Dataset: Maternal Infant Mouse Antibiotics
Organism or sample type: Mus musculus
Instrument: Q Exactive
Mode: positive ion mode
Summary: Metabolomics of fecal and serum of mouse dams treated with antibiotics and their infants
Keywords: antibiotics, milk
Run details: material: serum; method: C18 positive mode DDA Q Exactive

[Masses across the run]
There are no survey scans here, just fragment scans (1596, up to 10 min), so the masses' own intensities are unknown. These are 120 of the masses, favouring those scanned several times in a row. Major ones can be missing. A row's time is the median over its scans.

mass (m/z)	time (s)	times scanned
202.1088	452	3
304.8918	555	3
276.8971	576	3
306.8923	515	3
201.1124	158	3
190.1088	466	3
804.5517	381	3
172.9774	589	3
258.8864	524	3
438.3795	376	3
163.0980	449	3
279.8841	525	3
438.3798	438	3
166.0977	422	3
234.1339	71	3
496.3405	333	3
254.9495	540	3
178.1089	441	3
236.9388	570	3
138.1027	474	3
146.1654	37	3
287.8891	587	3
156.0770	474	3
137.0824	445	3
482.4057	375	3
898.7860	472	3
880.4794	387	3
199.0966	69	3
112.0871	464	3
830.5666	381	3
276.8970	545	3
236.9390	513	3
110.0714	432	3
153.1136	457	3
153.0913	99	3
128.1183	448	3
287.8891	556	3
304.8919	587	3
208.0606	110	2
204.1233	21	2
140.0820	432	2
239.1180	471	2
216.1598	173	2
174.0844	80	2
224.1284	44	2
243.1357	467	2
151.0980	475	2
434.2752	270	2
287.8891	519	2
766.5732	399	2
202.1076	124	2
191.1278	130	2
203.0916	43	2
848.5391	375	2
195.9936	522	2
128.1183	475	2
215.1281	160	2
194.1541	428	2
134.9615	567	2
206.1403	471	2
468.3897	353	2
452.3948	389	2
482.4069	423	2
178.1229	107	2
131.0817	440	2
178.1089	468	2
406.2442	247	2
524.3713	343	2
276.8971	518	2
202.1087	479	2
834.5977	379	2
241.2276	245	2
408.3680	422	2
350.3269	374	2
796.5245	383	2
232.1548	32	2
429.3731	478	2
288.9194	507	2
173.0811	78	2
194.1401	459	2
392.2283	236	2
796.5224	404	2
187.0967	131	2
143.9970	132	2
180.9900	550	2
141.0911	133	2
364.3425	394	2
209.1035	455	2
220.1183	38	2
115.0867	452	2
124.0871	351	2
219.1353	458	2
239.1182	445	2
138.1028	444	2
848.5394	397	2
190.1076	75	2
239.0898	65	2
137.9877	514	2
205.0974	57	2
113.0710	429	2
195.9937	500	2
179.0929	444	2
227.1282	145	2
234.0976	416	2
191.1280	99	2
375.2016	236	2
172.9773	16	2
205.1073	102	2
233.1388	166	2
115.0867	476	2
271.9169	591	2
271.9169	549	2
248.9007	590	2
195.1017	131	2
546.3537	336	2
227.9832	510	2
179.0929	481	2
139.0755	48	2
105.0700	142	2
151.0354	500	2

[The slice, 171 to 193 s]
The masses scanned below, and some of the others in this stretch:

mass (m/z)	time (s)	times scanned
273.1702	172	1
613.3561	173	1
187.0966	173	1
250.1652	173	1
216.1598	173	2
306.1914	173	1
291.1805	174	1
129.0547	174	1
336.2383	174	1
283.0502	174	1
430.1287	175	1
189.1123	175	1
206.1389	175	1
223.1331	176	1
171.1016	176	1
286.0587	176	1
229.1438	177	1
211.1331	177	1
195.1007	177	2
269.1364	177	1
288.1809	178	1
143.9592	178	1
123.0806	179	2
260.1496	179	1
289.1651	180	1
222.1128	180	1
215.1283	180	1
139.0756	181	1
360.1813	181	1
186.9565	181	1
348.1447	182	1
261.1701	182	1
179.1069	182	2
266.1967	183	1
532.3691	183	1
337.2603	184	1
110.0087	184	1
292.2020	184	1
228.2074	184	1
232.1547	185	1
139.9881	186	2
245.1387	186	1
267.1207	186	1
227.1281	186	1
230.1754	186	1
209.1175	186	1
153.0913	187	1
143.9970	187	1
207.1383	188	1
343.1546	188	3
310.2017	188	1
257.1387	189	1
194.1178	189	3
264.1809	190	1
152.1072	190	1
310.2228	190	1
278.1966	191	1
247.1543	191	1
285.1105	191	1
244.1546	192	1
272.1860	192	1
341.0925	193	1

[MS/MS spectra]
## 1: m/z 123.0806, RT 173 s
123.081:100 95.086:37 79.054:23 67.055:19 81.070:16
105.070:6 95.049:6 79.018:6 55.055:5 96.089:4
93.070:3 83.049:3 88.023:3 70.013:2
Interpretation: The ion is C8H11O+.
Annotated peaks: m/z 123.081 C8H11O+ (precursor); m/z 105.070 C8H9+ (H2O lost); m/z 95.086 C7H11+ (CO lost); m/z 95.049 C6H7O+ (C2H4 lost); m/z 93.070 C7H9+ (CH2O lost); m/z 83.049 C5H7O+ (C3H4 lost); m/z 81.070 C6H9+ (C2H2O lost); m/z 79.054 C6H7+ (C2H4O lost); m/z 79.018 C5H3O+ (C3H8 lost); m/z 67.055 C5H7+ (C3H4O lost); m/z 55.055 C4H7+ (C4H4O lost)

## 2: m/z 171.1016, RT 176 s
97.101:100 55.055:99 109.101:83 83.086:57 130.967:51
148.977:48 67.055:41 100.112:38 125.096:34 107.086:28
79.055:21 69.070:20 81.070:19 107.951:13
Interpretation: The ion is C9H15O3+.
Annotated peaks: m/z 125.096 C8H13O+ (CH2O2 lost); m/z 109.101 C8H13+ (CH2O3 lost); m/z 107.086 C8H11+ (CH2O2 + H2O lost); m/z 97.101 C7H13+ (C2H2O3 lost); m/z 83.086 C6H11+ (C3H4O3 lost); m/z 81.070 C6H9+ (C3H6O3 lost); m/z 79.055 C6H7+ (C3H8O3 lost); m/z 69.070 C5H9+; m/z 67.055 C5H7+; m/z 55.055 C4H7+

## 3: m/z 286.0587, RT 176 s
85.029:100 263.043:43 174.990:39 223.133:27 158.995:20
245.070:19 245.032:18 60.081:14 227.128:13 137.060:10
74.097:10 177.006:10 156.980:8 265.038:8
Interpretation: Small ions: 137.060 C8H9O2+, 85.029 C4H5O2+, 74.097 C4H12N+, 60.081 C3H10N+. Formula: undetermined. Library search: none.

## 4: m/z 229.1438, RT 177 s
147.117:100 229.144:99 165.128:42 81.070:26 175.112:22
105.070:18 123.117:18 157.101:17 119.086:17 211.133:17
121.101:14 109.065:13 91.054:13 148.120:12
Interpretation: Tentative: FA 12:2;O2 (C12H20O4, [M+H]+).
Annotated peaks: m/z 229.144 C12H21O4+ (precursor); m/z 175.112 C12H15O+ (3 H2O lost); m/z 165.128 C11H17O+ (CH2O2 + H2O lost); m/z 157.101 C12H13+; m/z 147.117 C11H15+; m/z 123.117 C9H15+; m/z 121.101 C9H13+; m/z 119.086 C9H11+; m/z 109.065 C7H9O+; m/z 105.070 C8H9+; m/z 91.054 C7H7+; m/z 81.070 C6H9+

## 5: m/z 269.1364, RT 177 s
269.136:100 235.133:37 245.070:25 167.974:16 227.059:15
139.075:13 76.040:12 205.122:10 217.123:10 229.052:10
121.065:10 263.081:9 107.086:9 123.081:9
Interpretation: The ion is C12H22NaO5+. This ion alone may not settle the call. Some main peaks are unassigned, so the spectrum may be mixed.

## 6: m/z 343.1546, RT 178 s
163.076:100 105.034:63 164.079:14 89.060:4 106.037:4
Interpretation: The ion is C20H23O5+. Class: Benzene and substituted derivatives.
Annotated peaks: m/z 163.076 C10H11O2+; m/z 105.034 C7H5O+

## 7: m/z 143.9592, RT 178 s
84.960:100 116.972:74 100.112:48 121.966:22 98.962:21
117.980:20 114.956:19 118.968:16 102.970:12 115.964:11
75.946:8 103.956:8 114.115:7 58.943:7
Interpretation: Likely inorganic or metal-containing ion.

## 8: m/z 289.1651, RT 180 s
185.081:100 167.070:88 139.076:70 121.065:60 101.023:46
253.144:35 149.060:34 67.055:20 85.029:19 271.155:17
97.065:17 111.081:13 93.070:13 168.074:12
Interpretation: C14H25O6+; most likely C14H24O6 as [M+H]+. No structure assigned.
Annotated peaks: m/z 271.155 C14H23O5+ (H2O lost); m/z 253.144 C14H21O4+ (2 H2O lost); m/z 185.081 C9H13O4+; m/z 149.060 C9H9O2+; m/z 139.076 C8H11O2+; m/z 121.065 C8H9O+; m/z 111.081 C7H11O+; m/z 101.023 C4H5O3+; m/z 97.065 C6H9O+; m/z 93.070 C7H9+; m/z 85.029 C4H5O2+; m/z 67.055 C5H7+

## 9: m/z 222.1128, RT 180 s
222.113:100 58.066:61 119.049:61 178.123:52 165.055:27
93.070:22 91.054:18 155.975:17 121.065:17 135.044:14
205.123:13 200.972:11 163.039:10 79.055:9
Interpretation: The ion is C12H16NO3+.
Annotated peaks: m/z 222.113 C12H16NO3+ (precursor); m/z 178.123 C11H16NO+ (CO2 lost); m/z 165.055 C9H9O3+ (C3H7N lost); m/z 163.039 C9H7O3+ (C3H9N lost); m/z 135.044 C8H7O2+ (C4H9NO lost); m/z 121.065 C8H9O+; m/z 119.049 C8H7O+; m/z 93.070 C7H9+; m/z 91.054 C7H7+; m/z 79.055 C6H7+; m/z 58.066 C3H8N+

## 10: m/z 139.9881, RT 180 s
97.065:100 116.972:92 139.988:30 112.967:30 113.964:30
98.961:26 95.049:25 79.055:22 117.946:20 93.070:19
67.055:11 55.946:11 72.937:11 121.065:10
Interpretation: Likely inorganic or metal-containing ion. A better scan would help confirm this.

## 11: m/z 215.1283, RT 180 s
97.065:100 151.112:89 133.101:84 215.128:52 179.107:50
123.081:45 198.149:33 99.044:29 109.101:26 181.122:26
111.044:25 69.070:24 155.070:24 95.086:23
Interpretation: C11H19O4+; most likely C11H18O4 as [M+H]+. No structure assigned.
Annotated peaks: m/z 215.128 C11H19O4+ (precursor); m/z 179.107 C11H15O2+ (2 H2O lost); m/z 155.070 C8H11O3+ (C3H8O lost); m/z 151.112 C10H15O+ (CH2O2 + H2O lost); m/z 133.101 C10H13+; m/z 123.081 C8H11O+ (C3H8O3 lost); m/z 111.044 C6H7O2+; m/z 109.101 C8H13+; m/z 99.044 C5H7O2+; m/z 97.065 C6H9O+; m/z 95.086 C7H11+; m/z 69.070 C5H9+

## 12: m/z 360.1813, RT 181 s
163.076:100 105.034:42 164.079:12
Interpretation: [M+NH4]+ of C20H22O5; best candidate, uncertain: Di(propylene glycol) dibenzoate, CC(COCC(C)OC(=O)c1ccccc1)OC(=O)c1ccccc1.
Annotated peaks: m/z 163.076 C10H11O2+; m/z 105.034 C7H5O+
Ranked candidates for C20H22O5 [M+NH4]+: Di(propylene glycol) dibenzoate, CC(COCC(C)OC(=O)c1ccccc1)OC(=O)c1ccccc1 0.62; 2-(2-benzoyloxypropoxy)propyl benzoate, CC(COC(=O)c1ccccc1)OCC(C)OC(=O)c1ccccc1 0.14; 2-(1-benzoyloxypropan-2-yloxy)propyl benzoate, CC(COC(=O)c1ccccc1)OC(C)COC(=O)c1ccccc1 0.06; 3-(3-benzoyloxypropoxy)propyl benzoate, O=C(OCCCOCCCOC(=O)c1ccccc1)c1ccccc1 0.04; none of these 0.14

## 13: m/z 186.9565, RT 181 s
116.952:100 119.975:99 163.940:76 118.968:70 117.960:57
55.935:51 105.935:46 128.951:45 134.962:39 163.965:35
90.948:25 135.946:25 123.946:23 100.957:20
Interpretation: Likely inorganic or metal-containing ion.

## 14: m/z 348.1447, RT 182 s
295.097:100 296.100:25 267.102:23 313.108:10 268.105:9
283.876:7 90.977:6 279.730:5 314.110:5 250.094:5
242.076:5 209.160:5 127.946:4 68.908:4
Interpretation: C18H22NO6+; most likely C18H18O6 as [M+NH4]+. No structure assigned. A better scan would help confirm this.
Annotated peaks: m/z 313.108 C18H17O5+ (H2O + NH3 lost); m/z 295.097 C18H15O4+ (2 H2O + NH3 lost); m/z 267.102 C17H15O3+
Ranked candidates for C18H18O6 [M+NH4]+: O=C(O)CCc1ccc(O)c(-c2cc(CCC(=O)O)ccc2O)c1 0.19; 2,2-bis(3-hydroxyphenyl)hexanedioic acid, O=C(O)CCCC(C(=O)O)(c1cccc(O)c1)c1cccc(O)c1 0.04; none of these 0.77

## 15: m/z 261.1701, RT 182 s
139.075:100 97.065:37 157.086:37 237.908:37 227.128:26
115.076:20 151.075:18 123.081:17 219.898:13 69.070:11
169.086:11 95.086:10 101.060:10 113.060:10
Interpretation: Tentative composition C13H25O5+. This ion alone may not settle the call.
Annotated peaks: m/z 227.128 C12H19O4+; m/z 157.086 C8H13O3+; m/z 139.075 C8H11O2+; m/z 123.081 C8H11O+; m/z 115.076 C6H11O2+; m/z 113.060 C6H9O2+; m/z 101.060 C5H9O2+; m/z 97.065 C6H9O+; m/z 95.086 C7H11+; m/z 69.070 C5H9+

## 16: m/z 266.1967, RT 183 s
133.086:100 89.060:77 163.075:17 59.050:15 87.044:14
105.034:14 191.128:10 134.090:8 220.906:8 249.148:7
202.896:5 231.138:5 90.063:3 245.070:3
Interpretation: C12H28NO5+; most likely C12H24O5 as [M+NH4]+. No structure assigned.
Annotated peaks: m/z 191.128 C9H19O4+ (C3H9NO lost); m/z 133.086 C6H13O3+; m/z 105.034 C7H5O+; m/z 89.060 C4H9O2+; m/z 87.044 C4H7O2+; m/z 59.050 C3H7O+
Ranked candidates for C12H24O5 [M+NH4]+: CC1COCCOCCOCCOC(C)CO1 (in silico) 0.06; 3-methyl-1,4,7,10,13-pentaoxacyclohexadecane, CC1COCCCOCCOCCOCCO1 0.05; 1,4,7,10,14-pentaoxacycloheptadecane, C1COCCCOCCOCCOCCOC1 0.04; none of these 0.85

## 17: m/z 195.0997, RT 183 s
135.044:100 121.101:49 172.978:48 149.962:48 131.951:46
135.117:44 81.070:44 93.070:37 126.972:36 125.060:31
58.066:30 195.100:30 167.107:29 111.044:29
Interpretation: Tentative composition C9H16NaO3+. A better scan would help confirm this.

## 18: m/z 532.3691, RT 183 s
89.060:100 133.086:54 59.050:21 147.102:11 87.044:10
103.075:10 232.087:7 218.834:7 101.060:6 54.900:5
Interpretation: C24H54NO11+; most likely C24H50O11 as [M+NH4]+. No structure assigned. Class: Organooxygen compounds.
Annotated peaks: m/z 147.102 C7H15O3+; m/z 133.086 C6H13O3+; m/z 103.075 C5H11O2+; m/z 101.060 C5H9O2+; m/z 89.060 C4H9O2+; m/z 87.044 C4H7O2+; m/z 59.050 C3H7O+
Ranked candidates for C24H50O11 [M+NH4]+: COCCOCCOCCOCCOCCOCCOCCOCCOCCOCCOC(C)C 0.17; none of these 0.83

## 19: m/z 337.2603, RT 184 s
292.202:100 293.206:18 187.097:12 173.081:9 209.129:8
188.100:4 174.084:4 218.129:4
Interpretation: Precursor loses C2H7N to 292.202. Candidate ion formulas, none certain: C18H33N4O2+ 0.14. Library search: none.

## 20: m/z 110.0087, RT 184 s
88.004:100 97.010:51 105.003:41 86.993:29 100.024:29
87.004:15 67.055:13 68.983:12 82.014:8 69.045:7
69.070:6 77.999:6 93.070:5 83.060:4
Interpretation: Probably not a sample metabolite as such: magnesium adduct ion, MgC3H4NO2+. A better scan would help confirm this.

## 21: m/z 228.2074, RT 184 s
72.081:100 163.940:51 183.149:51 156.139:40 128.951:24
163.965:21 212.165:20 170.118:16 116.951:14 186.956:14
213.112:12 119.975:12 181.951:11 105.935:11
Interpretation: Tentative composition C12H26N3O+. The call may need more than this one scan. Some main peaks are unassigned, so the spectrum may be mixed.

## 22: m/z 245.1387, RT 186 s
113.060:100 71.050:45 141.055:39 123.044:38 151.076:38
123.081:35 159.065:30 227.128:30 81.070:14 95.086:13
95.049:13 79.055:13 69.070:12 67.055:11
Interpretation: C12H21O5+; most likely C12H20O5 as [M+H]+. No structure assigned.
Annotated peaks: m/z 227.128 C12H19O4+ (H2O lost); m/z 159.065 C7H11O4+ (C5H10O lost); m/z 151.076 C9H11O2+; m/z 141.055 C7H9O3+; m/z 123.081 C8H11O+; m/z 123.044 C7H7O2+; m/z 113.060 C6H9O2+; m/z 95.086 C7H11+; m/z 95.049 C6H7O+; m/z 81.070 C6H9+; m/z 79.055 C6H7+; m/z 71.050 C4H7O+; m/z 69.070 C5H9+; m/z 67.055 C5H7+

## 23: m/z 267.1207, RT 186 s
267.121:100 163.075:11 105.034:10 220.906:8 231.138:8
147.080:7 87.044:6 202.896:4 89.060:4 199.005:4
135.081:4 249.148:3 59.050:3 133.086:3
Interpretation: Comes out with scan 22, and together they fit one molecule, C12H20O5, as [M+H]+ there and [M+Na]+ here. That would make the ion C12H20NaO5+.
Annotated peaks: m/z 267.121 C12H20NaO5+ (precursor); m/z 163.075 C10H11O2+; m/z 147.080 C10H11O+; m/z 135.081 C9H11O+; m/z 133.086 C6H13O3+; m/z 105.034 C7H5O+; m/z 89.060 C4H9O2+; m/z 87.044 C4H7O2+; m/z 59.050 C3H7O+

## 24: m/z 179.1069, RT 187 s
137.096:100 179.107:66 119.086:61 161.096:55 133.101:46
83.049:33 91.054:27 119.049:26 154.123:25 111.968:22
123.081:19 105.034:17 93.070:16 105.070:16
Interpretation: Comes out with scan 11, and together they fit one molecule, C11H18O4, as [M+H]+ there and [M+H-2H2O]+ here. The ion is then C11H15O2+.
Annotated peaks: m/z 179.107 C11H15O2+ (precursor); m/z 161.096 C11H13O+ (H2O lost); m/z 137.096 C9H13O+ (C2H2O lost); m/z 133.101 C10H13+ (CH2O2 lost); m/z 123.081 C8H11O+ (C3H4O lost); m/z 119.086 C9H11+ (C2H4O2 lost); m/z 119.049 C8H7O+ (C3H8O lost); m/z 105.070 C8H9+ (C3H6O2 lost); m/z 105.034 C7H5O+ (C4H10O lost); m/z 93.070 C7H9+ (C4H6O2 lost); m/z 91.054 C7H7+ (C4H8O2 lost); m/z 83.049 C5H7O+ (C6H8O lost)

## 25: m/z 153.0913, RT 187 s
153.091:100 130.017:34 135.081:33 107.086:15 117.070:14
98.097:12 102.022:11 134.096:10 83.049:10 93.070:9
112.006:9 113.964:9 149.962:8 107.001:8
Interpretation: C9H13O2+; most likely C9H12O2 as [M+H]+. No structure assigned.

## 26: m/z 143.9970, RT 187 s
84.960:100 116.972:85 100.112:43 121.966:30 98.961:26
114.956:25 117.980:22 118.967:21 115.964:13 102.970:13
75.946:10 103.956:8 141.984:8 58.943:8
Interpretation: Likely inorganic or metal-containing ion.

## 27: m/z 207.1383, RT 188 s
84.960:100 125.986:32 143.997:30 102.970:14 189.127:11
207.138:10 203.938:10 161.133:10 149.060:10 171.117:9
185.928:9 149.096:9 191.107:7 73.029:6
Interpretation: Tentative composition C13H19O2+. The call may need more than this one scan. Some main peaks are unassigned, so the spectrum may be mixed.

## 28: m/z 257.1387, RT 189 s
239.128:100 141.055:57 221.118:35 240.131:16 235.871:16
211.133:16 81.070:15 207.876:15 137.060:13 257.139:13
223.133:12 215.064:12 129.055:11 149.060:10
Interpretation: The ion is C13H21O5+.
Annotated peaks: m/z 257.139 C13H21O5+ (precursor); m/z 239.128 C13H19O4+ (H2O lost); m/z 221.118 C13H17O3+ (2 H2O lost); m/z 211.133 C12H19O3+ (CH2O2 lost); m/z 141.055 C7H9O3+; m/z 137.060 C8H9O2+; m/z 129.055 C6H9O3+; m/z 81.070 C6H9+

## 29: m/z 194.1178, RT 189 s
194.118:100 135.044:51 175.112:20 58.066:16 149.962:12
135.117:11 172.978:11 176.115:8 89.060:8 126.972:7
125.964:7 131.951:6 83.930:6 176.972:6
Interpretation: C11H16NO2+; most likely C11H15NO2 as [M+H]+. No structure assigned.
Annotated peaks: m/z 194.118 C11H16NO2+ (precursor); m/z 135.117 C10H15+ (CHNO2 lost); m/z 135.044 C8H7O2+ (C3H9N lost); m/z 58.066 C3H8N+

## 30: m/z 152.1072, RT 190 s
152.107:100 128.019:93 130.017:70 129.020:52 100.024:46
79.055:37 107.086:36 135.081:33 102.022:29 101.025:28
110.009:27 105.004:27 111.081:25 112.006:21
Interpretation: Tentative composition C9H14NO+. The call may need more than this one scan. Some main peaks are unassigned, so the spectrum may be mixed.

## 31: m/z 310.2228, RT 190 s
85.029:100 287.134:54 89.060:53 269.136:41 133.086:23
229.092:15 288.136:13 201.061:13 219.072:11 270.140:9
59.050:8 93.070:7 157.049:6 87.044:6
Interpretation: C14H32NO6+; most likely C14H28O6 as [M+NH4]+. No structure assigned. A better scan would help confirm this.
Annotated peaks: m/z 157.049 C7H9O4+; m/z 133.086 C6H13O3+; m/z 93.070 C7H9+; m/z 89.060 C4H9O2+; m/z 87.044 C4H7O2+; m/z 85.029 C4H5O2+; m/z 59.050 C3H7O+

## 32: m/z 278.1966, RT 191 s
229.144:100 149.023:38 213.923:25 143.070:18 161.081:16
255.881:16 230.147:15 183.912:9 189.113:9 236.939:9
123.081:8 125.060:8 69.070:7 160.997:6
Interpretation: C13H28NO5+; most likely C13H24O5 as [M+NH4]+. No structure assigned.
Annotated peaks: m/z 229.144 C12H21O4+; m/z 189.113 C9H17O4+ (C4H11NO lost); m/z 161.081 C7H13O4+; m/z 143.070 C7H11O3+; m/z 125.060 C7H9O2+; m/z 123.081 C8H11O+; m/z 69.070 C5H9+

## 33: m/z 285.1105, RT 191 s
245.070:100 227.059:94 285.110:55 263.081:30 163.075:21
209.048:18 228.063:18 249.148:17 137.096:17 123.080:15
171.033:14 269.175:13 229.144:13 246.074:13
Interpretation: The ion is C12H22KO5+. This ion alone may not settle the call. Some main peaks are unassigned, so the spectrum may be mixed.

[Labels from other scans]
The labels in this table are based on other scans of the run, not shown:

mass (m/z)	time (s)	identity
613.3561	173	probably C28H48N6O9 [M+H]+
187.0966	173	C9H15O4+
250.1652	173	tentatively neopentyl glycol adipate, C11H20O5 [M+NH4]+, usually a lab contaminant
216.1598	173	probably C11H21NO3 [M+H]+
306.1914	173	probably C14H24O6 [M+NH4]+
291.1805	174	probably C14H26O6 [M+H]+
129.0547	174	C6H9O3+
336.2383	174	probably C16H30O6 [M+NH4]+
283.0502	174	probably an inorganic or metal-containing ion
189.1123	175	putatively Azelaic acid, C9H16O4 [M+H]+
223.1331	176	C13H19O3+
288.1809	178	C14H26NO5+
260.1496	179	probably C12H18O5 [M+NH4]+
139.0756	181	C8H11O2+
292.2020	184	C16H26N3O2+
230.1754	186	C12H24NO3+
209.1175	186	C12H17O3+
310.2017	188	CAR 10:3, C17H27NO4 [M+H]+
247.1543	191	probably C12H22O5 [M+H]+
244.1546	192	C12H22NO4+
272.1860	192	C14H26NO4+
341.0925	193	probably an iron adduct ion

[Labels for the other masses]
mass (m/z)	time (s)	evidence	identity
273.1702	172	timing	probably [M+H-H2O]+ of the molecule that gives 291.1805 (C14H26O6)
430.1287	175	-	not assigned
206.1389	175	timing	probably [M+NH4]+ of the molecule that gives 189.1123 (putatively Azelaic acid)
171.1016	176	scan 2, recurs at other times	C9H15O3+ (perhaps background, or a peak's tail)
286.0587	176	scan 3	not assigned
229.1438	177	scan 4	tentatively FA 12:2;O2 or an isomer, C12H20O4 [M+H]+
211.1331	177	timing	probably [M+H-H2O]+ of the molecule that gives 229.1438 (tentatively FA 12:2;O2 or an isomer)
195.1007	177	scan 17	tentatively C9H16NaO3+
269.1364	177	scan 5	probably C12H22NaO5+ (the spectrum may be mixed)
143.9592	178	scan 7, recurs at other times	probably an inorganic or metal-containing ion (perhaps background, or a peak's tail)
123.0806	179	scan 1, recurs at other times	C8H11O+ (perhaps background, or a peak's tail)
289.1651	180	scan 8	probably C14H24O6 [M+H]+
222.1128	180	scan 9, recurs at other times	C12H16NO3+ (perhaps background, or a peak's tail)
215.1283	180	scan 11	probably C11H18O4 [M+H]+
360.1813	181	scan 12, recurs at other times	tentatively Di(propylene glycol) dibenzoate, C20H22O5 [M+NH4]+, usually a lab contaminant (perhaps background, or a peak's tail)
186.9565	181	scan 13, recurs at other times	probably an inorganic or metal-containing ion (perhaps background, or a peak's tail)
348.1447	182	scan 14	probably C18H18O6 [M+NH4]+
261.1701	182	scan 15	tentatively C13H25O5+
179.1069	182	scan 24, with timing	probably [M+H-2H2O]+ of the molecule that gives 215.1283 (C11H18O4)
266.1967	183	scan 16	probably C12H24O5 [M+NH4]+
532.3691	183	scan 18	probably C24H50O11 [M+NH4]+
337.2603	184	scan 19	not assigned
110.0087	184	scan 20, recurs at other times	probably a magnesium adduct ion (perhaps background, or a peak's tail)
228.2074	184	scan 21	tentatively C12H26N3O+ (the spectrum may be mixed)
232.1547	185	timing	probably [M+NH4]+ of the molecule that gives 215.1283 (C11H18O4)
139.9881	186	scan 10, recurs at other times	probably an inorganic or metal-containing ion (perhaps background, or a peak's tail)
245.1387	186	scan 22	probably C12H20O5 [M+H]+
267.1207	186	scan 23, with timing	probably [M+Na]+ of the molecule that gives 245.1387 (C12H20O5)
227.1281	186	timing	probably [M+H-H2O]+ of the molecule that gives 245.1387 (C12H20O5)
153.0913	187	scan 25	probably C9H12O2 [M+H]+
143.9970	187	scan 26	probably an inorganic or metal-containing ion
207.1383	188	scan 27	tentatively C13H19O2+ (the spectrum may be mixed)
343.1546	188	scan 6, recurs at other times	C20H23O5+ (perhaps background, or a peak's tail)
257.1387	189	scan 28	C13H21O5+
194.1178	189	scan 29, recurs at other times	probably C11H15NO2 [M+H]+ (perhaps background, or a peak's tail)
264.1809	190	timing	probably [M+NH4]+ of the molecule that gives 247.1543 (C12H22O5)
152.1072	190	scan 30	tentatively C9H14NO+ (the spectrum may be mixed)
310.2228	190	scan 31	probably C14H28O6 [M+NH4]+
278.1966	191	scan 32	probably C13H24O5 [M+NH4]+
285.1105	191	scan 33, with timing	probably [M+K]+ of the molecule that gives 247.1543 (C12H22O5)

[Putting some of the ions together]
- At 174 s, 2 masses probably come from one molecule, C14H26O6: 291.1805 [M+H]+ and 273.1702 [M+H-H2O]+.
- At 175 s, 2 masses probably come from one molecule, putatively Azelaic acid (C9H16O4): 189.1123 [M+H]+ and 206.1389 [M+NH4]+.
- At 177 s, 2 masses probably come from one molecule, tentatively FA 12:2;O2 or an isomer (C12H20O4): 229.1438 [M+H]+ and 211.1331 [M+H-H2O]+.
- At 180 s, 3 masses probably come from one molecule, C11H18O4: 215.1283 [M+H]+, 232.1547 [M+NH4]+ and 179.1069 [M+H-2H2O]+.
- At 186 s, 3 masses probably come from one molecule, C12H20O5: 245.1387 [M+H]+, 267.1207 [M+Na]+ and 227.1281 [M+H-H2O]+.
- At 191 s, 3 masses probably come from one molecule, C12H22O5: 247.1543 [M+H]+, 264.1809 [M+NH4]+ and 285.1105 [M+K]+.